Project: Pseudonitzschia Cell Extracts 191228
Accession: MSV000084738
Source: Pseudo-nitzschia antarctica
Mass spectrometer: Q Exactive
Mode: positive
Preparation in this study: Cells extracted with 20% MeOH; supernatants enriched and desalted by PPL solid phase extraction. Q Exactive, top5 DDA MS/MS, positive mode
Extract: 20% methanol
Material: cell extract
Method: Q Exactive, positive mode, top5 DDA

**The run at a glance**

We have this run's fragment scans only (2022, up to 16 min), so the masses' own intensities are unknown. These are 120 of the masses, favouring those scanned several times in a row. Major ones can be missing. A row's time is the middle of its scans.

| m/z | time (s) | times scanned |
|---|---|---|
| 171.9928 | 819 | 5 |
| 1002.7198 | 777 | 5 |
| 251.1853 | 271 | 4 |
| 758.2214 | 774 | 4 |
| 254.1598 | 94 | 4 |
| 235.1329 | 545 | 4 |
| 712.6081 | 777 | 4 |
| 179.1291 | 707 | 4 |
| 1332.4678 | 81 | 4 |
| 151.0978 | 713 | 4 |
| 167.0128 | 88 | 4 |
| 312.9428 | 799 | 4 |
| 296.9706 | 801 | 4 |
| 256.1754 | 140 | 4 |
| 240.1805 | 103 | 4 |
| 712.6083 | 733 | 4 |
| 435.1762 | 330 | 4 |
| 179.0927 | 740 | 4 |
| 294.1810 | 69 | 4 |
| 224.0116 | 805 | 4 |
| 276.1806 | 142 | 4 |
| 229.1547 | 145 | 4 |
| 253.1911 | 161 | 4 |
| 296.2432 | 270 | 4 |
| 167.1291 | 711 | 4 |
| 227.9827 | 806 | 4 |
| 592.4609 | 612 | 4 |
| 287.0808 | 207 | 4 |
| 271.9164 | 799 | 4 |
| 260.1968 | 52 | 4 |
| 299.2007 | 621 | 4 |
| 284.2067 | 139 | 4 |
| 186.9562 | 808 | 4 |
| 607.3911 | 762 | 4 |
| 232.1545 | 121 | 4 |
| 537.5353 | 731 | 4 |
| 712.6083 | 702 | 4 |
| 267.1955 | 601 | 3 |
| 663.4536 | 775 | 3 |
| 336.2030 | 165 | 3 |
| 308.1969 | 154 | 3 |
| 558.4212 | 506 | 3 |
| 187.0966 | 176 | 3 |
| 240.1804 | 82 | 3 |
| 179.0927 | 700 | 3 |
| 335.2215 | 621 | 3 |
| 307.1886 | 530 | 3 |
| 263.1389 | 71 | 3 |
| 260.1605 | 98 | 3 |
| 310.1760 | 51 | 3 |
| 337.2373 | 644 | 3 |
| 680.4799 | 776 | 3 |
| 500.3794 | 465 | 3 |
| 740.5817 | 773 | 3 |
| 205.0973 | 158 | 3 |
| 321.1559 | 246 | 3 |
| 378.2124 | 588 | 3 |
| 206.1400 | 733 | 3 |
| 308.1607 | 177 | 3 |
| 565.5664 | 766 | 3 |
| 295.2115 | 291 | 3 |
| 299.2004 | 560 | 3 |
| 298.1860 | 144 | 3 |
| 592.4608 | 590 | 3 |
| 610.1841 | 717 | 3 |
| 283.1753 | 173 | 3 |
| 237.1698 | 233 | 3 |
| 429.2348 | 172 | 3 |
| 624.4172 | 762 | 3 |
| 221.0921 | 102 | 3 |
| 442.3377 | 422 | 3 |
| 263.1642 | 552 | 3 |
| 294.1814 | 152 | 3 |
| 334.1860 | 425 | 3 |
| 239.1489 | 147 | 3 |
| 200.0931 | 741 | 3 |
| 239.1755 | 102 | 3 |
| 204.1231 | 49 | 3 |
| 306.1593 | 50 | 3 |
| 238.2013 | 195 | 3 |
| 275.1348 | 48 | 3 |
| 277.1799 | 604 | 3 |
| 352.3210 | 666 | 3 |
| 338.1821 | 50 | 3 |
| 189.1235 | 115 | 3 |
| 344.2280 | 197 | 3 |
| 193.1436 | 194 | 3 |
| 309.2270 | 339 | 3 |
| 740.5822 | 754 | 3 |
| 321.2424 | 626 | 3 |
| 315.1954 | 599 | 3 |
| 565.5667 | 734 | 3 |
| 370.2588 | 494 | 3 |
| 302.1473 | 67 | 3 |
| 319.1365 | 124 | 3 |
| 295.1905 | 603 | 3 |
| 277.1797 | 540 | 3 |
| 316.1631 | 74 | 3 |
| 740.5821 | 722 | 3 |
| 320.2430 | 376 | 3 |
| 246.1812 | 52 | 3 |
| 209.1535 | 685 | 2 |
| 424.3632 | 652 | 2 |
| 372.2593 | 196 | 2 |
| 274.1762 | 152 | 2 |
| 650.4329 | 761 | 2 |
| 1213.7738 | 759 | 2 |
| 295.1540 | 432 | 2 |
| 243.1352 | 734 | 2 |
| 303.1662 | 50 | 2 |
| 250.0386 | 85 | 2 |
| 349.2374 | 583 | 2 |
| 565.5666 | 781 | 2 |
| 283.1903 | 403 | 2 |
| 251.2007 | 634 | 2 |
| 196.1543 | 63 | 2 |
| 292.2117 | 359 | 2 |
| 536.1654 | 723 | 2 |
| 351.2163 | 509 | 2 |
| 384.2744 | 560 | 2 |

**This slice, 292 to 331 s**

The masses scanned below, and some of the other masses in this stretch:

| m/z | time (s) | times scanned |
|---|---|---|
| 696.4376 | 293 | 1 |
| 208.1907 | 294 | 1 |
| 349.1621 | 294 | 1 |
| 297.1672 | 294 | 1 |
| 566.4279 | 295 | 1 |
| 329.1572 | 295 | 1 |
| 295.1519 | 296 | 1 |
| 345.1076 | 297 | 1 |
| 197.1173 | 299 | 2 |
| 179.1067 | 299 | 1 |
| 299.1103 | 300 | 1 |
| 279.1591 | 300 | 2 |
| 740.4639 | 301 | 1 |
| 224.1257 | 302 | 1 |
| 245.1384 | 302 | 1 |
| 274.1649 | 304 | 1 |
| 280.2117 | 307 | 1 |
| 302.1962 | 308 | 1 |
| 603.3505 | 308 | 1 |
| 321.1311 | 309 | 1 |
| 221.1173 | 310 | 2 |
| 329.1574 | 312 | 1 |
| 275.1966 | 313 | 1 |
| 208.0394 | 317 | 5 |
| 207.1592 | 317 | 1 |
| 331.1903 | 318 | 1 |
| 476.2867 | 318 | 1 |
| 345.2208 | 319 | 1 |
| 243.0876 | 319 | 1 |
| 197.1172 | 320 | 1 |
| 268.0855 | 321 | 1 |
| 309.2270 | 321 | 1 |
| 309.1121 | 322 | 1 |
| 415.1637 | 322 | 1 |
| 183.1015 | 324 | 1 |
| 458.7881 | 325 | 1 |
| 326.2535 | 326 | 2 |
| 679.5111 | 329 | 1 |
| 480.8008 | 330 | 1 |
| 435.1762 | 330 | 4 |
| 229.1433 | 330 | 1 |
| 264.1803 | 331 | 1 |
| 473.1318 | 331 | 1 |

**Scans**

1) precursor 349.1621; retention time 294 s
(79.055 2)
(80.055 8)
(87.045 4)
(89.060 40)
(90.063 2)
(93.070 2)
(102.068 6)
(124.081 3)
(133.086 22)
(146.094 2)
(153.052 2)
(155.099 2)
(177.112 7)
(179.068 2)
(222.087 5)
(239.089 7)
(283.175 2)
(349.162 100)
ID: The ion is C17H26NaO6+.
Peaks:
79.055 C6H7+
87.045 C4H7O2+
89.060 C4H9O2+
93.070 C7H9+
133.086 C6H13O3+
153.052 C6H10NaO3+
177.112 C8H17O4+
179.068 C8H12NaO3+
349.162 C17H26NaO6+ (precursor)

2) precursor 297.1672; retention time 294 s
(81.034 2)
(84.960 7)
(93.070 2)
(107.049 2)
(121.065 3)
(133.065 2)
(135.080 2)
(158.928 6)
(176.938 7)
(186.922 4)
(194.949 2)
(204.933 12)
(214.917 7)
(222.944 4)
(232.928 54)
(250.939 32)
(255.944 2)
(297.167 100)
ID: Reads as inorganic or metal-containing ion.

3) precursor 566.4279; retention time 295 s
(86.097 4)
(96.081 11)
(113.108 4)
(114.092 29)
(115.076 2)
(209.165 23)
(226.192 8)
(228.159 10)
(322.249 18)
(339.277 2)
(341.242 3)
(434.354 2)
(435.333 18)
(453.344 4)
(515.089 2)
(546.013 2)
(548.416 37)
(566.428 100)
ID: Best ion formula, uncertain: C30H56N5O5+.
Peaks:
86.097 C5H12N+
96.081 C6H10N+
113.108 C6H13N2+
114.092 C6H12NO+
115.076 C6H11O2+
209.165 C12H21N2O+
226.192 C12H24N3O+
228.159 C12H22NO3+
322.249 C18H32N3O2+
339.277 C18H35N4O2+
434.354 C29H44N3+
435.333 C24H43N4O3+
453.344 C24H45N4O4+
566.428 C30H56N5O5+ (precursor)

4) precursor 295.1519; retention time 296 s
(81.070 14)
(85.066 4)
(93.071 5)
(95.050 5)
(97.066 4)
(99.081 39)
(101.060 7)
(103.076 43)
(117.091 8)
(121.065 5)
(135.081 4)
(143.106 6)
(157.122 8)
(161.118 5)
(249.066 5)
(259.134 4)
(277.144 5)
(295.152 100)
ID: The ion is C14H24NaO5+. This ion alone may not settle the call.
Peaks:
81.070 C6H9+
85.066 C5H9O+
93.071 C7H9+
95.050 C6H7O+
97.066 C6H9O+
99.081 C6H11O+
101.060 C5H9O2+
103.076 C5H11O2+
117.091 C6H13O2+
121.065 C8H9O+
135.081 C9H11O+
143.106 C8H15O2+
157.122 C9H17O2+
161.118 C8H17O3+
295.152 C14H24NaO5+ (precursor)

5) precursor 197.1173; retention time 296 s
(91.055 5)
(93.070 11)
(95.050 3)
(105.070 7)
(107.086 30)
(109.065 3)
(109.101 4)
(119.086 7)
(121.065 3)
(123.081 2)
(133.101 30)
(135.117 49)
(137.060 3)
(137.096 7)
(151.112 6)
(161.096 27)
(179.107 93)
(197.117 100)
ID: Neutral formula C11H16O3 ([M+H]+); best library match Loliolide, SMILES CC1(C)CC(O)CC2(C)OC(=O)C=C12. Belongs to Organoheterocyclic compounds > Benzofurans.
Peaks:
91.055 C7H7+
93.070 C7H9+
95.050 C6H7O+
105.070 C8H9+ (C3H8O3 lost)
107.086 C8H11+ (C3H6O3 lost)
109.065 C7H9O+ (C4H8O2 lost)
109.101 C8H13+ (C3H4O3 lost)
119.086 C9H11+ (C2H6O3 lost)
121.065 C8H9O+ (C3H8O2 lost)
123.081 C8H11O+ (C3H6O2 lost)
133.101 C10H13+ (CH2O2 + H2O lost)
135.117 C10H15+ (CH2O3 lost)
137.060 C8H9O2+ (C3H8O lost)
137.096 C9H13O+ (C2H4O2 lost)
151.112 C10H15O+ (CH2O2 lost)
161.096 C11H13O+ (2 H2O lost)
179.107 C11H15O2+ (H2O lost)
197.117 C11H17O3+ (precursor)

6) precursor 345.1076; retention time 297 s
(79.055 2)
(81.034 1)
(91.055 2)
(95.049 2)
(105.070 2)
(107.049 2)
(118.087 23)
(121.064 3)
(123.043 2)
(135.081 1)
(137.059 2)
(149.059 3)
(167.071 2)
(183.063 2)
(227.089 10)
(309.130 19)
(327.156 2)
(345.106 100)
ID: By mass alone: 167.071 C9H11O3+, 135.081 C9H11O+, 118.087 C5H12NO2+, 107.049 C7H7O+, 105.070 C8H9+, 95.049 C6H7O+, 91.055 C7H7+, 81.034 C5H5O+, 79.055 C6H7+.

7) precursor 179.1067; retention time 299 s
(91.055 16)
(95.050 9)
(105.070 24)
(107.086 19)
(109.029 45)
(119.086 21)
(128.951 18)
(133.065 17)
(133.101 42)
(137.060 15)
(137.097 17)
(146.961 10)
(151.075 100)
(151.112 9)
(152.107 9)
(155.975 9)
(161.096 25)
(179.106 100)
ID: Elutes with scan 5, and together they fit one molecule, C11H16O3, as [M+H]+ there and [M+H-H2O]+ here. That would make the ion C11H15O2+.
Peaks:
91.055 C7H7+ (C4H8O2 lost)
95.050 C6H7O+ (C5H8O lost)
105.070 C8H9+ (C3H6O2 lost)
107.086 C8H11+ (C3H4O2 lost)
109.029 C6H5O2+ (C5H10 lost)
119.086 C9H11+ (C2H4O2 lost)
133.065 C9H9O+ (C2H6O lost)
133.101 C10H13+ (CH2O2 lost)
137.060 C8H9O2+ (C3H6 lost)
137.097 C9H13O+ (C2H2O lost)
151.075 C9H11O2+ (C2H4 lost)
151.112 C10H15O+ (CO lost)
161.096 C11H13O+ (H2O lost)
179.106 C11H15O2+ (precursor)

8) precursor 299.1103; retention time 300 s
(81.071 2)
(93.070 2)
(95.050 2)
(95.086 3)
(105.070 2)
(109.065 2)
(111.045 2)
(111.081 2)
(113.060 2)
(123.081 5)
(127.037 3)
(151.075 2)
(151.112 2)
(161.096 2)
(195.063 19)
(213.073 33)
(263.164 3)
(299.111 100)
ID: Ion C12H20NaO7+, likely [M+Na]+ of C12H20O7; structure open.
Chance of each structure for C12H20O7 [M+Na]+:
3R-[3R-(3R-Hydroxybutyryloxy)-butyryloxy)buteric acid, CC(O)CC(=O)OC(C)CC(=O)OC(C)CC(=O)O (49%)
none of these (51%)
Peaks:
81.071 C6H9+
93.070 C7H9+
95.050 C6H7O+
95.086 C7H11+
105.070 C8H9+
109.065 C7H9O+
111.045 C6H7O2+
111.081 C7H11O+
113.060 C6H9O2+
123.081 C8H11O+
127.037 C4H8NaO3+
151.075 C9H11O2+
151.112 C10H15O+
161.096 C11H13O+
195.063 C8H12NaO4+
213.073 C8H14NaO5+ (C4H6O2 lost)
299.111 C12H20NaO7+ (precursor)

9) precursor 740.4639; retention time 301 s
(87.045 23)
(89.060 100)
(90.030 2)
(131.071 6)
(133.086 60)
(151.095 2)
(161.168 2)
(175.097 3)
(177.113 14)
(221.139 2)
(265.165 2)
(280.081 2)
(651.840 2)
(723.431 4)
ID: Likely HO-PEG16-OH, OCCOCCOCCOCCOCCOCCOCCOCCOCCOCCOCCOCCOCCOCCOCCOCCO (C32H66O17, [M+NH4]+). Likely class: Organooxygen compounds.
Chance of each structure for C32H66O17 [M+NH4]+:
HO-PEG16-OH, OCCOCCOCCOCCOCCOCCOCCOCCOCCOCCOCCOCCOCCOCCOCCOCCO (83%)
none of these (17%)
Peaks:
87.045 C4H7O2+
89.060 C4H9O2+ (piece *CCOCCO)
131.071 C6H11O3+
133.086 C6H13O3+ (piece *CCOCCOCCO)
177.113 C8H17O4+ (piece *CCOCCOCCOCCO)

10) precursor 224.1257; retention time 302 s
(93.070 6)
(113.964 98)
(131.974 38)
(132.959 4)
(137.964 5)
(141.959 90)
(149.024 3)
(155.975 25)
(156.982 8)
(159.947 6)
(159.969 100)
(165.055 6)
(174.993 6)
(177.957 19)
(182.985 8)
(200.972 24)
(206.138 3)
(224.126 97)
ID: Reads as inorganic or metal-containing ion.

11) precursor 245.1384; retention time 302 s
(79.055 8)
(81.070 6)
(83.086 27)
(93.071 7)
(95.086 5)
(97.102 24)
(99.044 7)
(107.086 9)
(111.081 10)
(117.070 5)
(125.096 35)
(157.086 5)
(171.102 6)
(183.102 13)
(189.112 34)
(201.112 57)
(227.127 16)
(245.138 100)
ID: The ion is C12H21O5+.
Peaks:
79.055 C6H7+
81.070 C6H9+
83.086 C6H11+
93.071 C7H9+
95.086 C7H11+
97.102 C7H13+
99.044 C5H7O2+
107.086 C8H11+
111.081 C7H11O+
117.070 C9H9+
125.096 C8H13O+
157.086 C8H13O3+ (C4H8O2 lost)
171.102 C9H15O3+ (C3H6O2 lost)
183.102 C10H15O3+ (C2H6O2 lost)
189.112 C9H17O4+ (C3H4O lost)
201.112 C10H17O4+ (C2H4O lost)
245.138 C12H21O5+ (precursor)

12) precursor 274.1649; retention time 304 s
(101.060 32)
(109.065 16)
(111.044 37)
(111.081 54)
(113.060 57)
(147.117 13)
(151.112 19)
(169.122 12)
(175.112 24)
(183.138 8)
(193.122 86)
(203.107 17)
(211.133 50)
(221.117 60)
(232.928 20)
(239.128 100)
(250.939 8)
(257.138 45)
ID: The ion is C13H24NO5+.
Peaks:
101.060 C5H9O2+
109.065 C7H9O+
111.044 C6H7O2+
111.081 C7H11O+
113.060 C6H9O2+
147.117 C11H15+
151.112 C10H15O+
169.122 C10H17O2+
175.112 C12H15O+
183.138 C11H19O2+ (C2H5NO3 lost)
193.122 C12H17O2+
203.107 C13H15O2+
211.133 C12H19O3+ (CH5NO2 lost)
221.117 C13H17O3+ (2 H2O + NH3 lost)
239.128 C13H19O4+ (H2O + NH3 lost)

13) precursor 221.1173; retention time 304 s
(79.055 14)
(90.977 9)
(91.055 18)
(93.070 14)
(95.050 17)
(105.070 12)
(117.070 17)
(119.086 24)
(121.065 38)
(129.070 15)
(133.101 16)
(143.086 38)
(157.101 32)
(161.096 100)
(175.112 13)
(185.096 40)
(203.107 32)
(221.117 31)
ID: The ion is C13H17O3+.
Peaks:
79.055 C6H7+
91.055 C7H7+
93.070 C7H9+
95.050 C6H7O+
105.070 C8H9+
117.070 C9H9+
119.086 C9H11+
121.065 C8H9O+
129.070 C10H9+ (C3H8O3 lost)
133.101 C10H13+ (C3H4O3 lost)
143.086 C11H11+ (C2H6O3 lost)
157.101 C12H13+ (CH2O2 + H2O lost)
161.096 C11H13O+ (C2H4O2 lost)
175.112 C12H15O+ (CH2O2 lost)
185.096 C13H13O+ (2 H2O lost)
203.107 C13H15O2+ (H2O lost)
221.117 C13H17O3+ (precursor)

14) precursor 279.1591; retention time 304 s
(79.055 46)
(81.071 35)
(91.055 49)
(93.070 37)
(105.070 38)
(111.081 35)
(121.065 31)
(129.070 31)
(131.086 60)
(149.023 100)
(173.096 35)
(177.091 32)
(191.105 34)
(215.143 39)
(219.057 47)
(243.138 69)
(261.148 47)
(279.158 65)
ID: A weak lead: FA 16:5;O2, C16H22O4, [M+H]+.
Peaks:
79.055 C6H7+
81.071 C6H9+
91.055 C7H7+
93.070 C7H9+
105.070 C8H9+
111.081 C7H11O+
121.065 C8H9O+
129.070 C10H9+
131.086 C10H11+
149.023 C8H5O3+
173.096 C12H13O+
177.091 C11H13O2+
215.143 C15H19O+ (CH2O2 + H2O lost)
243.138 C16H19O2+ (2 H2O lost)
279.158 C16H23O4+ (precursor)

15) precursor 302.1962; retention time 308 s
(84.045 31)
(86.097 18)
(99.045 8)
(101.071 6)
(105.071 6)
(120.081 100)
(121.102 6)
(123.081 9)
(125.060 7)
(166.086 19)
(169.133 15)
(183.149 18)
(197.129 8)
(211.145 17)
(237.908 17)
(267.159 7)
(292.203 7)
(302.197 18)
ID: The ion is C15H28NO5+.
Peaks:
84.045 C4H6NO+
86.097 C5H12N+
99.045 C5H7O2+
105.071 C8H9+
120.081 C8H10N+
121.102 C9H13+
123.081 C8H11O+
125.060 C7H9O2+
166.086 C9H12NO2+
267.159 C15H23O4+ (H2O + NH3 lost)
302.197 C15H28NO5+ (precursor)

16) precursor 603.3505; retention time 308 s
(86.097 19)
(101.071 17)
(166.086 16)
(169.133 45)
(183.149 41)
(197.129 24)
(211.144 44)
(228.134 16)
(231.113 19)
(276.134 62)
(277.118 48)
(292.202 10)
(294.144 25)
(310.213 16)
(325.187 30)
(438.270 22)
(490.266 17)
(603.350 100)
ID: By mass alone: 101.071 C4H9N2O+, 86.097 C5H12N+. Candidate ion formulas, none certain: C30H47N6O7+ 0.10.

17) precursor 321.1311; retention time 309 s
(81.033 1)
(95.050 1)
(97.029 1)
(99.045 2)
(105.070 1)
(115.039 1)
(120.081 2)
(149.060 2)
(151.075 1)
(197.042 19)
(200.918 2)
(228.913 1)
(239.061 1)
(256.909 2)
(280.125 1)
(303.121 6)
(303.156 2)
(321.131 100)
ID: Losses from the precursor: H2O to 303.121. By mass alone: 120.081 C8H10N+, 105.070 C8H9+, 99.045 C5H7O2+, 97.029 C5H5O2+, 81.033 C5H5O+. Candidate ion formulas, none certain: C15H22NaO6+ 0.10.

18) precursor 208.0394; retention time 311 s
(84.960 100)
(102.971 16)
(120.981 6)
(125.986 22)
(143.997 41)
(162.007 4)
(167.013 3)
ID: Probably not a sample metabolite as such: calcium adduct ion, CaC7H10N3O2+.

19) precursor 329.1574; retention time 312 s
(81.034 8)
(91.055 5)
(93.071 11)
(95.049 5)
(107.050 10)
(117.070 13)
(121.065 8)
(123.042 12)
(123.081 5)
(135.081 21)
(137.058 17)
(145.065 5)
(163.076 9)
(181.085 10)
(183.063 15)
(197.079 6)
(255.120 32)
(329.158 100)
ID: Ion C14H26NaO7+, likely [M+Na]+ of C14H26O7; structure open. A better scan would help confirm this.
Peaks:
81.034 C5H5O+
91.055 C7H7+
93.071 C7H9+
95.049 C6H7O+
107.050 C7H7O+
117.070 C9H9+
121.065 C8H9O+
123.042 C5H8NaO2+
123.081 C8H11O+
135.081 C9H11O+
137.058 C6H10NaO2+
145.065 C10H9O+
163.076 C10H11O2+
183.063 C7H12NaO4+
197.079 C8H14NaO4+
329.158 C14H26NaO7+ (precursor)

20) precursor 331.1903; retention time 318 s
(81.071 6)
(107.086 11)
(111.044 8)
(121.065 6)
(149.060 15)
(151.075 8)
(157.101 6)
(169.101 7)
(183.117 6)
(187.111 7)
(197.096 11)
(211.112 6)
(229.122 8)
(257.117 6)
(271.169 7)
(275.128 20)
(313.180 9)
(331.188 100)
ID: Losses from the precursor: H2O to 313.180, C4H8 to 275.128, C2H4O2 to 271.169. By mass alone: 121.065 C8H9O+, 111.044 C6H7O2+, 107.086 C8H11+, 81.071 C6H9+.

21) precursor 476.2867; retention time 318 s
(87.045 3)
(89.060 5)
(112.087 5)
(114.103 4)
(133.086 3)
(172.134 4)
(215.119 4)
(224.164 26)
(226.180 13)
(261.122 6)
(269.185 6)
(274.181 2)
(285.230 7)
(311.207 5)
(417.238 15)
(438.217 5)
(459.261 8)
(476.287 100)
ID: Best ion formula, uncertain: C24H38N5O5+.
Peaks:
87.045 C4H7O2+
112.087 C5H10N3+
114.103 C5H12N3+
172.134 C9H18NO2+
215.119 C13H15N2O+
224.164 C13H22NO2+
261.122 C12H15N5O2+•
269.185 C12H23N5O2+•
274.181 C17H24NO2+
285.230 C14H29N4O2+
417.238 C21H31N5O4+•
459.261 C24H35N4O5+ (NH3 lost)
476.287 C24H38N5O5+ (precursor)

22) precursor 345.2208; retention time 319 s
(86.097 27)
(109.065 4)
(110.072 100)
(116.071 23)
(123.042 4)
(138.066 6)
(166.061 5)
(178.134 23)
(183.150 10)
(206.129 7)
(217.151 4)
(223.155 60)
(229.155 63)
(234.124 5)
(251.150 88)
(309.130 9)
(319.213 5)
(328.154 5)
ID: By mass alone: 138.066 C6H8N3O+, 116.071 C5H10NO2+, 110.072 C5H8N3+, 86.097 C5H12N+.

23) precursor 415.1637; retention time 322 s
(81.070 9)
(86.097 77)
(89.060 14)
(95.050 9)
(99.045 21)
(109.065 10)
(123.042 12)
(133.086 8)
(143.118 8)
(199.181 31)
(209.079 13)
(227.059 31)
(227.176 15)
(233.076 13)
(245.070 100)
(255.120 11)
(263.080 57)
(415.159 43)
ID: By mass alone: 143.118 C7H15N2O+, 133.086 C6H13O3+, 109.065 C7H9O+, 99.045 C5H7O2+, 95.050 C6H7O+, 89.060 C4H9O2+, 86.097 C5H12N+, 81.070 C6H9+.

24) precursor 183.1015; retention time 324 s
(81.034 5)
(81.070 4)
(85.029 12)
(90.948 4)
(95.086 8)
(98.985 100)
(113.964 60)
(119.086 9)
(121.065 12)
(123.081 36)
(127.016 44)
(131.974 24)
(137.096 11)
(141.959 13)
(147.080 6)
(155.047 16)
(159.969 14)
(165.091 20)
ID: Ion C10H15O3+, likely [M+H]+ of C10H14O3; structure open. Much of the strong signal is not assigned to this ion.

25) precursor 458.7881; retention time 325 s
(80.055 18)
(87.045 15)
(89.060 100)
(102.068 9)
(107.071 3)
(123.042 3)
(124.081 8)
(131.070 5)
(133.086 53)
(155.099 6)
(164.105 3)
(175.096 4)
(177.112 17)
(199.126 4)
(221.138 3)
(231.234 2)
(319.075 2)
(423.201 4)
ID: By mass alone: 133.086 C6H13O3+, 131.070 C6H11O3+, 89.060 C4H9O2+, 87.045 C4H7O2+.

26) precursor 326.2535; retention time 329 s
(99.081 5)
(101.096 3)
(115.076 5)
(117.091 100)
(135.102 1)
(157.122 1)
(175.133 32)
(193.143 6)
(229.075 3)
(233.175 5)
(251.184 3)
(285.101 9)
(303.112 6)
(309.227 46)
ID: [M+NH4]+ of C15H32O6; a weak lead is PPG (5), CC(O)COC(C)COC(C)COC(C)COC(C)CO or something close to it. Likely class: Organooxygen compounds.
Chance of each structure for C15H32O6 [M+NH4]+:
PPG (5), CC(O)COC(C)COC(C)COC(C)COC(C)CO (33%)
OCCCOCCCOCCCOCCCOCCCO (22%)
CC(O)COCC(C)OCC(C)OCC(C)OCC(C)O (in silico) (6%)
CC(O)COC(C)COCC(C)OCC(C)OCC(C)O (4%)
CC(O)COCC(C)OC(C)COCC(C)OC(C)CO (3%)
none of these (32%)
Peaks:
99.081 C6H11O+
115.076 C6H11O2+
117.091 C6H13O2+
175.133 C9H19O3+
193.143 C9H21O4+
233.175 C12H25O4+
309.227 C15H33O6+ (NH3 lost)

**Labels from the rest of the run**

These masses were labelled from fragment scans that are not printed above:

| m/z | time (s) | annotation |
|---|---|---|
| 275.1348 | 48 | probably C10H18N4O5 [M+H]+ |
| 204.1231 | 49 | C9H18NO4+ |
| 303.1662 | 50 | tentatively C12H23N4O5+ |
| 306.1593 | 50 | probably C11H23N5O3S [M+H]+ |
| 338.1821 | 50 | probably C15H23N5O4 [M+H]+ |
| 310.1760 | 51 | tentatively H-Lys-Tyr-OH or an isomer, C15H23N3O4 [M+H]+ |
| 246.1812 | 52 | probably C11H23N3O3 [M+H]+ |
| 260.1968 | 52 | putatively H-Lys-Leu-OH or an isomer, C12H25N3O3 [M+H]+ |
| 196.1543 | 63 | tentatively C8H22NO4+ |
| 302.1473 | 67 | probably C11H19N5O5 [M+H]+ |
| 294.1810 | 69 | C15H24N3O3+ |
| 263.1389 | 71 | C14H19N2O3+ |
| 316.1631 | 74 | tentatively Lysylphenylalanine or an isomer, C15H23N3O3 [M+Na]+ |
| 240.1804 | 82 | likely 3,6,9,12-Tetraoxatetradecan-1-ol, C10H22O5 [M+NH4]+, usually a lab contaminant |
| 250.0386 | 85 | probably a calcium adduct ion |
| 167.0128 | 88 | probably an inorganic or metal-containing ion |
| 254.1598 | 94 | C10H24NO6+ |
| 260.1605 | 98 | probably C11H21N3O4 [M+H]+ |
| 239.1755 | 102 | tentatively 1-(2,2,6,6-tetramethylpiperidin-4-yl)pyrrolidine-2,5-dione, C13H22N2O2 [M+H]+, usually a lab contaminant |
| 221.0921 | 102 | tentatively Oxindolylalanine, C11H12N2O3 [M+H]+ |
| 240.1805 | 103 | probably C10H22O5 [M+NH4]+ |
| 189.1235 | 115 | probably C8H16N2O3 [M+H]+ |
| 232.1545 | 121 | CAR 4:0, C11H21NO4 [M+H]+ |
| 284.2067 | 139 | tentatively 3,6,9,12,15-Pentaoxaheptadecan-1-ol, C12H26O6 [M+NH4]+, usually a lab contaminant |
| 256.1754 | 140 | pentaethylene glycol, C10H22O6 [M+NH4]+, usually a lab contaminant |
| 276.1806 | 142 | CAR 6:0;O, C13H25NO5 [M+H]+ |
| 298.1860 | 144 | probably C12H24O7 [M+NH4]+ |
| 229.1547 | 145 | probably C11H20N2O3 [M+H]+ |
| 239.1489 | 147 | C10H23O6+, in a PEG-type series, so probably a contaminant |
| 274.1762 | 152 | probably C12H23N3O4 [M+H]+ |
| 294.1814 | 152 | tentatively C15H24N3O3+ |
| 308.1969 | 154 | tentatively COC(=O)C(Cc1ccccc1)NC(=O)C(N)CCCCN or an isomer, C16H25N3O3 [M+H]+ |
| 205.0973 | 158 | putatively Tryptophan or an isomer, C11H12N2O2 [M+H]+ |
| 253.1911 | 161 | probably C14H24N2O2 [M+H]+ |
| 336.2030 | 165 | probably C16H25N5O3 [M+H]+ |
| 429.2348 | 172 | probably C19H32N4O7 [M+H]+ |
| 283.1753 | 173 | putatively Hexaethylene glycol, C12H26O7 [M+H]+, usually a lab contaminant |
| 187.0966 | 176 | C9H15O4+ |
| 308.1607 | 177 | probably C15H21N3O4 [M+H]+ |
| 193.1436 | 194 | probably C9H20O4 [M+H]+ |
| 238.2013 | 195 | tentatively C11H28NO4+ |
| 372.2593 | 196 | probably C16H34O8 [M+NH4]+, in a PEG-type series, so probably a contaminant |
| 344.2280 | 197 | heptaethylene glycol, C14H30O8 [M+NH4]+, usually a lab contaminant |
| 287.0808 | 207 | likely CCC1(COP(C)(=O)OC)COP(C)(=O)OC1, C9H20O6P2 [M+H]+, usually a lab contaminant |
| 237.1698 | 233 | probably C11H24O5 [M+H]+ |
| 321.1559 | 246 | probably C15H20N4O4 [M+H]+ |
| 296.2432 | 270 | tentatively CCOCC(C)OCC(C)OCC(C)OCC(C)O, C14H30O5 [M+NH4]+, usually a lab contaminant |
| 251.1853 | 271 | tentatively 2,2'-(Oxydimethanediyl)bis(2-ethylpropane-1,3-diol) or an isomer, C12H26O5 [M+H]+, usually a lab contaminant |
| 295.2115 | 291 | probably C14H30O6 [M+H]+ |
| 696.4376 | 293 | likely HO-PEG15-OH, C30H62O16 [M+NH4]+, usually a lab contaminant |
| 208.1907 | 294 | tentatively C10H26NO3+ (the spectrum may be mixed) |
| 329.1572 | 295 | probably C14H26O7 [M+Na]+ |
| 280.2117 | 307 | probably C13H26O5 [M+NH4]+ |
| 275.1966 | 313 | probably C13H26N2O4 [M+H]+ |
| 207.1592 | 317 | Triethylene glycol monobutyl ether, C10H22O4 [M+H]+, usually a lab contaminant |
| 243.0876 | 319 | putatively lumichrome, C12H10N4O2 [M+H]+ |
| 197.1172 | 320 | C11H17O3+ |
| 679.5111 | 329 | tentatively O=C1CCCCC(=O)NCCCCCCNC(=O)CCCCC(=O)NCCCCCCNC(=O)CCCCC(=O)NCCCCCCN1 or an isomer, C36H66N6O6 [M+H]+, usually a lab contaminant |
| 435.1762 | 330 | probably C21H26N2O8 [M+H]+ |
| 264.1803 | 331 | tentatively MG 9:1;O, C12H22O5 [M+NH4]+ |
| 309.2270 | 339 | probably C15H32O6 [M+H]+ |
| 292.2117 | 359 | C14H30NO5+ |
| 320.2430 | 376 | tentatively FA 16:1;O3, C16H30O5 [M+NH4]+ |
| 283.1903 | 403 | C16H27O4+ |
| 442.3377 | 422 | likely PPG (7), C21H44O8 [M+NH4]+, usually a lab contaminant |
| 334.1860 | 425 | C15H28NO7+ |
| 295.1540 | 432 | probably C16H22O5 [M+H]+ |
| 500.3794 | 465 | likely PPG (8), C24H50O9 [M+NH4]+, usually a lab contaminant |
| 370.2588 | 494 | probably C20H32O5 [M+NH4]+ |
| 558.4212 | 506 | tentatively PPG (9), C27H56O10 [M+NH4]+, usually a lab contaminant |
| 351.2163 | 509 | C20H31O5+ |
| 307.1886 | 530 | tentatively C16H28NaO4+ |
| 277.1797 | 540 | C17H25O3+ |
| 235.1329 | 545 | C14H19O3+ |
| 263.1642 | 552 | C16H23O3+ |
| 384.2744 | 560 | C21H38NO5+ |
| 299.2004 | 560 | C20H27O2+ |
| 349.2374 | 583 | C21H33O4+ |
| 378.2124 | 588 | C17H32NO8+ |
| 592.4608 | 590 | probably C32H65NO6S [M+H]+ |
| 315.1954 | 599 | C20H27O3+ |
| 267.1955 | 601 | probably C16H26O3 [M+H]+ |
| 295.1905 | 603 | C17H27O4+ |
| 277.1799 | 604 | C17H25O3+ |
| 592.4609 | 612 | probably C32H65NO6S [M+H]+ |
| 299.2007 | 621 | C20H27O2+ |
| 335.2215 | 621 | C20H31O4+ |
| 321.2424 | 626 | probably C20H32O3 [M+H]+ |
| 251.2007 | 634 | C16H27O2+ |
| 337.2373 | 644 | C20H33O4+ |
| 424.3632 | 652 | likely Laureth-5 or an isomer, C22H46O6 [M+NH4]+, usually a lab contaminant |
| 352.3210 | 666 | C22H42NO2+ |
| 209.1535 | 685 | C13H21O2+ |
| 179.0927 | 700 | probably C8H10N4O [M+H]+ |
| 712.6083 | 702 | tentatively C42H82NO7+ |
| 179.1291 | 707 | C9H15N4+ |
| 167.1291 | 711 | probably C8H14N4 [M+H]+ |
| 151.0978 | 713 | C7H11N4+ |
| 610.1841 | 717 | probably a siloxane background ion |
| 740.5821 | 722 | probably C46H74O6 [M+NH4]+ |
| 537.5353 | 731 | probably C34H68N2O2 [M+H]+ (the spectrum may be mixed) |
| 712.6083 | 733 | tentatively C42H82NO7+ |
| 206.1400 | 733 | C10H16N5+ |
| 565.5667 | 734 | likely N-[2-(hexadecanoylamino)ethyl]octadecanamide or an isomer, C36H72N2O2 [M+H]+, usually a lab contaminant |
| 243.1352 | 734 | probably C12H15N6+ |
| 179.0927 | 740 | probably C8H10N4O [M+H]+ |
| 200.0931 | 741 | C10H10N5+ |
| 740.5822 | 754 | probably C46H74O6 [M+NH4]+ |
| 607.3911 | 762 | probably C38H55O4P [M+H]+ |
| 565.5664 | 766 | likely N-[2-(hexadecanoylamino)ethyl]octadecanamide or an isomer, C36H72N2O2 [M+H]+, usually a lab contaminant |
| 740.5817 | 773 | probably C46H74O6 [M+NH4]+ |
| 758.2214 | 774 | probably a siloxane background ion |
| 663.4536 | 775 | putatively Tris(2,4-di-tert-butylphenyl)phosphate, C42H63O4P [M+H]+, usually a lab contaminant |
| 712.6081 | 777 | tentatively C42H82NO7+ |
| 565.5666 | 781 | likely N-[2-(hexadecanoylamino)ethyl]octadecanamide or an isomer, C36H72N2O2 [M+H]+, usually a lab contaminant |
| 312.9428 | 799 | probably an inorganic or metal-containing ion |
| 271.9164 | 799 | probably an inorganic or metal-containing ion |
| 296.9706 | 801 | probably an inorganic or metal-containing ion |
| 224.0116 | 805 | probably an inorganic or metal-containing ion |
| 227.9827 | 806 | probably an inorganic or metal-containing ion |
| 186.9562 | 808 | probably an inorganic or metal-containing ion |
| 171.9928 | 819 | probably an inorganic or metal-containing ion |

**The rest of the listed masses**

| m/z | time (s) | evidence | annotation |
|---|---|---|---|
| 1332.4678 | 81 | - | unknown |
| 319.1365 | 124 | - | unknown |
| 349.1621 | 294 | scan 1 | C17H26NaO6+ |
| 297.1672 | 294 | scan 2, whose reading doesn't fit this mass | unknown |
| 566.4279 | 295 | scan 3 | tentatively C30H56N5O5+ |
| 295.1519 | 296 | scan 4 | probably C14H24NaO5+ |
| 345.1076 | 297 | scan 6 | unknown |
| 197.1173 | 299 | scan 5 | putatively Loliolide, C11H16O3 [M+H]+ |
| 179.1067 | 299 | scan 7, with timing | probably [M+H-H2O]+ of the molecule that gives 197.1173 (putatively Loliolide) |
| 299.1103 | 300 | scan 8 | probably C12H20O7 [M+Na]+ |
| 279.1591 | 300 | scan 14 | tentatively FA 16:5;O2, C16H22O4 [M+H]+ |
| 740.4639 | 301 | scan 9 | likely HO-PEG16-OH, C32H66O17 [M+NH4]+, usually a lab contaminant |
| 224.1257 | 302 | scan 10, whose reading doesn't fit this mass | unknown |
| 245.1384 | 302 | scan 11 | C12H21O5+ |
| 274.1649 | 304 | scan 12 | C13H24NO5+ |
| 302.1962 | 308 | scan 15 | C15H28NO5+ |
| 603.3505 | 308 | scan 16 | unknown |
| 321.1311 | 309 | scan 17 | unknown |
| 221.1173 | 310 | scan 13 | C13H17O3+ |
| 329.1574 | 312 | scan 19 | probably C14H26O7 [M+Na]+ |
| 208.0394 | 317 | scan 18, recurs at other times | probably a calcium adduct ion (perhaps background, or a peak's tail) |
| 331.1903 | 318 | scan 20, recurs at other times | unknown (perhaps background, or a peak's tail) |
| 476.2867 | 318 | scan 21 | tentatively C24H38N5O5+ |
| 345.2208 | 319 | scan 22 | unknown |
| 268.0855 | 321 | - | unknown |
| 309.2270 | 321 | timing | probably [M+H]+ of the molecule that gives 326.2535 (tentatively PPG (5) or an isomer), usually a lab contaminant |
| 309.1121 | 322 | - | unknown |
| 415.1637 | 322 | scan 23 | unknown |
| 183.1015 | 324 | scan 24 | probably C10H14O3 [M+H]+ (the spectrum may be mixed) |
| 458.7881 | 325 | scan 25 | unknown |
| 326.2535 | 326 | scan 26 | tentatively PPG (5) or an isomer, C15H32O6 [M+NH4]+, usually a lab contaminant |
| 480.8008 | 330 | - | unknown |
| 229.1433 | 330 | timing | probably [M+H-H2O]+ of the molecule that gives 264.1803 (tentatively MG 9:1;O) |
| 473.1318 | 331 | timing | probably [M+K]+ of the molecule that gives 435.1762 (C21H26N2O8) |
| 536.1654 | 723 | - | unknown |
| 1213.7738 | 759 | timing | probably [2M+H]+ of the molecule that gives 607.3911 (C38H55O4P) |
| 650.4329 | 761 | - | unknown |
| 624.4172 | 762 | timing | probably [M+NH4]+ of the molecule that gives 607.3911 (C38H55O4P) |
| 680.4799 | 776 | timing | probably [M+NH4]+ of the molecule that gives 663.4536 (putatively Tris(2,4-di-tert-butylphenyl)phosphate), usually a lab contaminant |
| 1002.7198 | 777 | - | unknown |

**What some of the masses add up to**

- At 299 s, 2 masses probably come from one molecule, putatively Loliolide (C11H16O3): 197.1173 [M+H]+ and 179.1067 [M+H-H2O]+.
- At 326 s, 2 masses probably come from one molecule, tentatively PPG (5) or an isomer (C15H32O6), usually a lab contaminant: 326.2535 [M+NH4]+ and 309.2270 [M+H]+.
- At 330 s, 2 masses probably come from one molecule, C21H26N2O8: 435.1762 [M+H]+ and 473.1318 [M+K]+.
- At 331 s, 2 masses probably come from one molecule, tentatively MG 9:1;O (C12H22O5): 264.1803 [M+NH4]+ and 229.1433 [M+H-H2O]+.
- At 762 s, 3 masses probably come from one molecule, C38H55O4P: 607.3911 [M+H]+, 624.4172 [M+NH4]+ and 1213.7738 [2M+H]+.
- At 775 s, 2 masses probably come from one molecule, putatively Tris(2,4-di-tert-butylphenyl)phosphate (C42H63O4P), usually a lab contaminant: 663.4536 [M+H]+ and 680.4799 [M+NH4]+.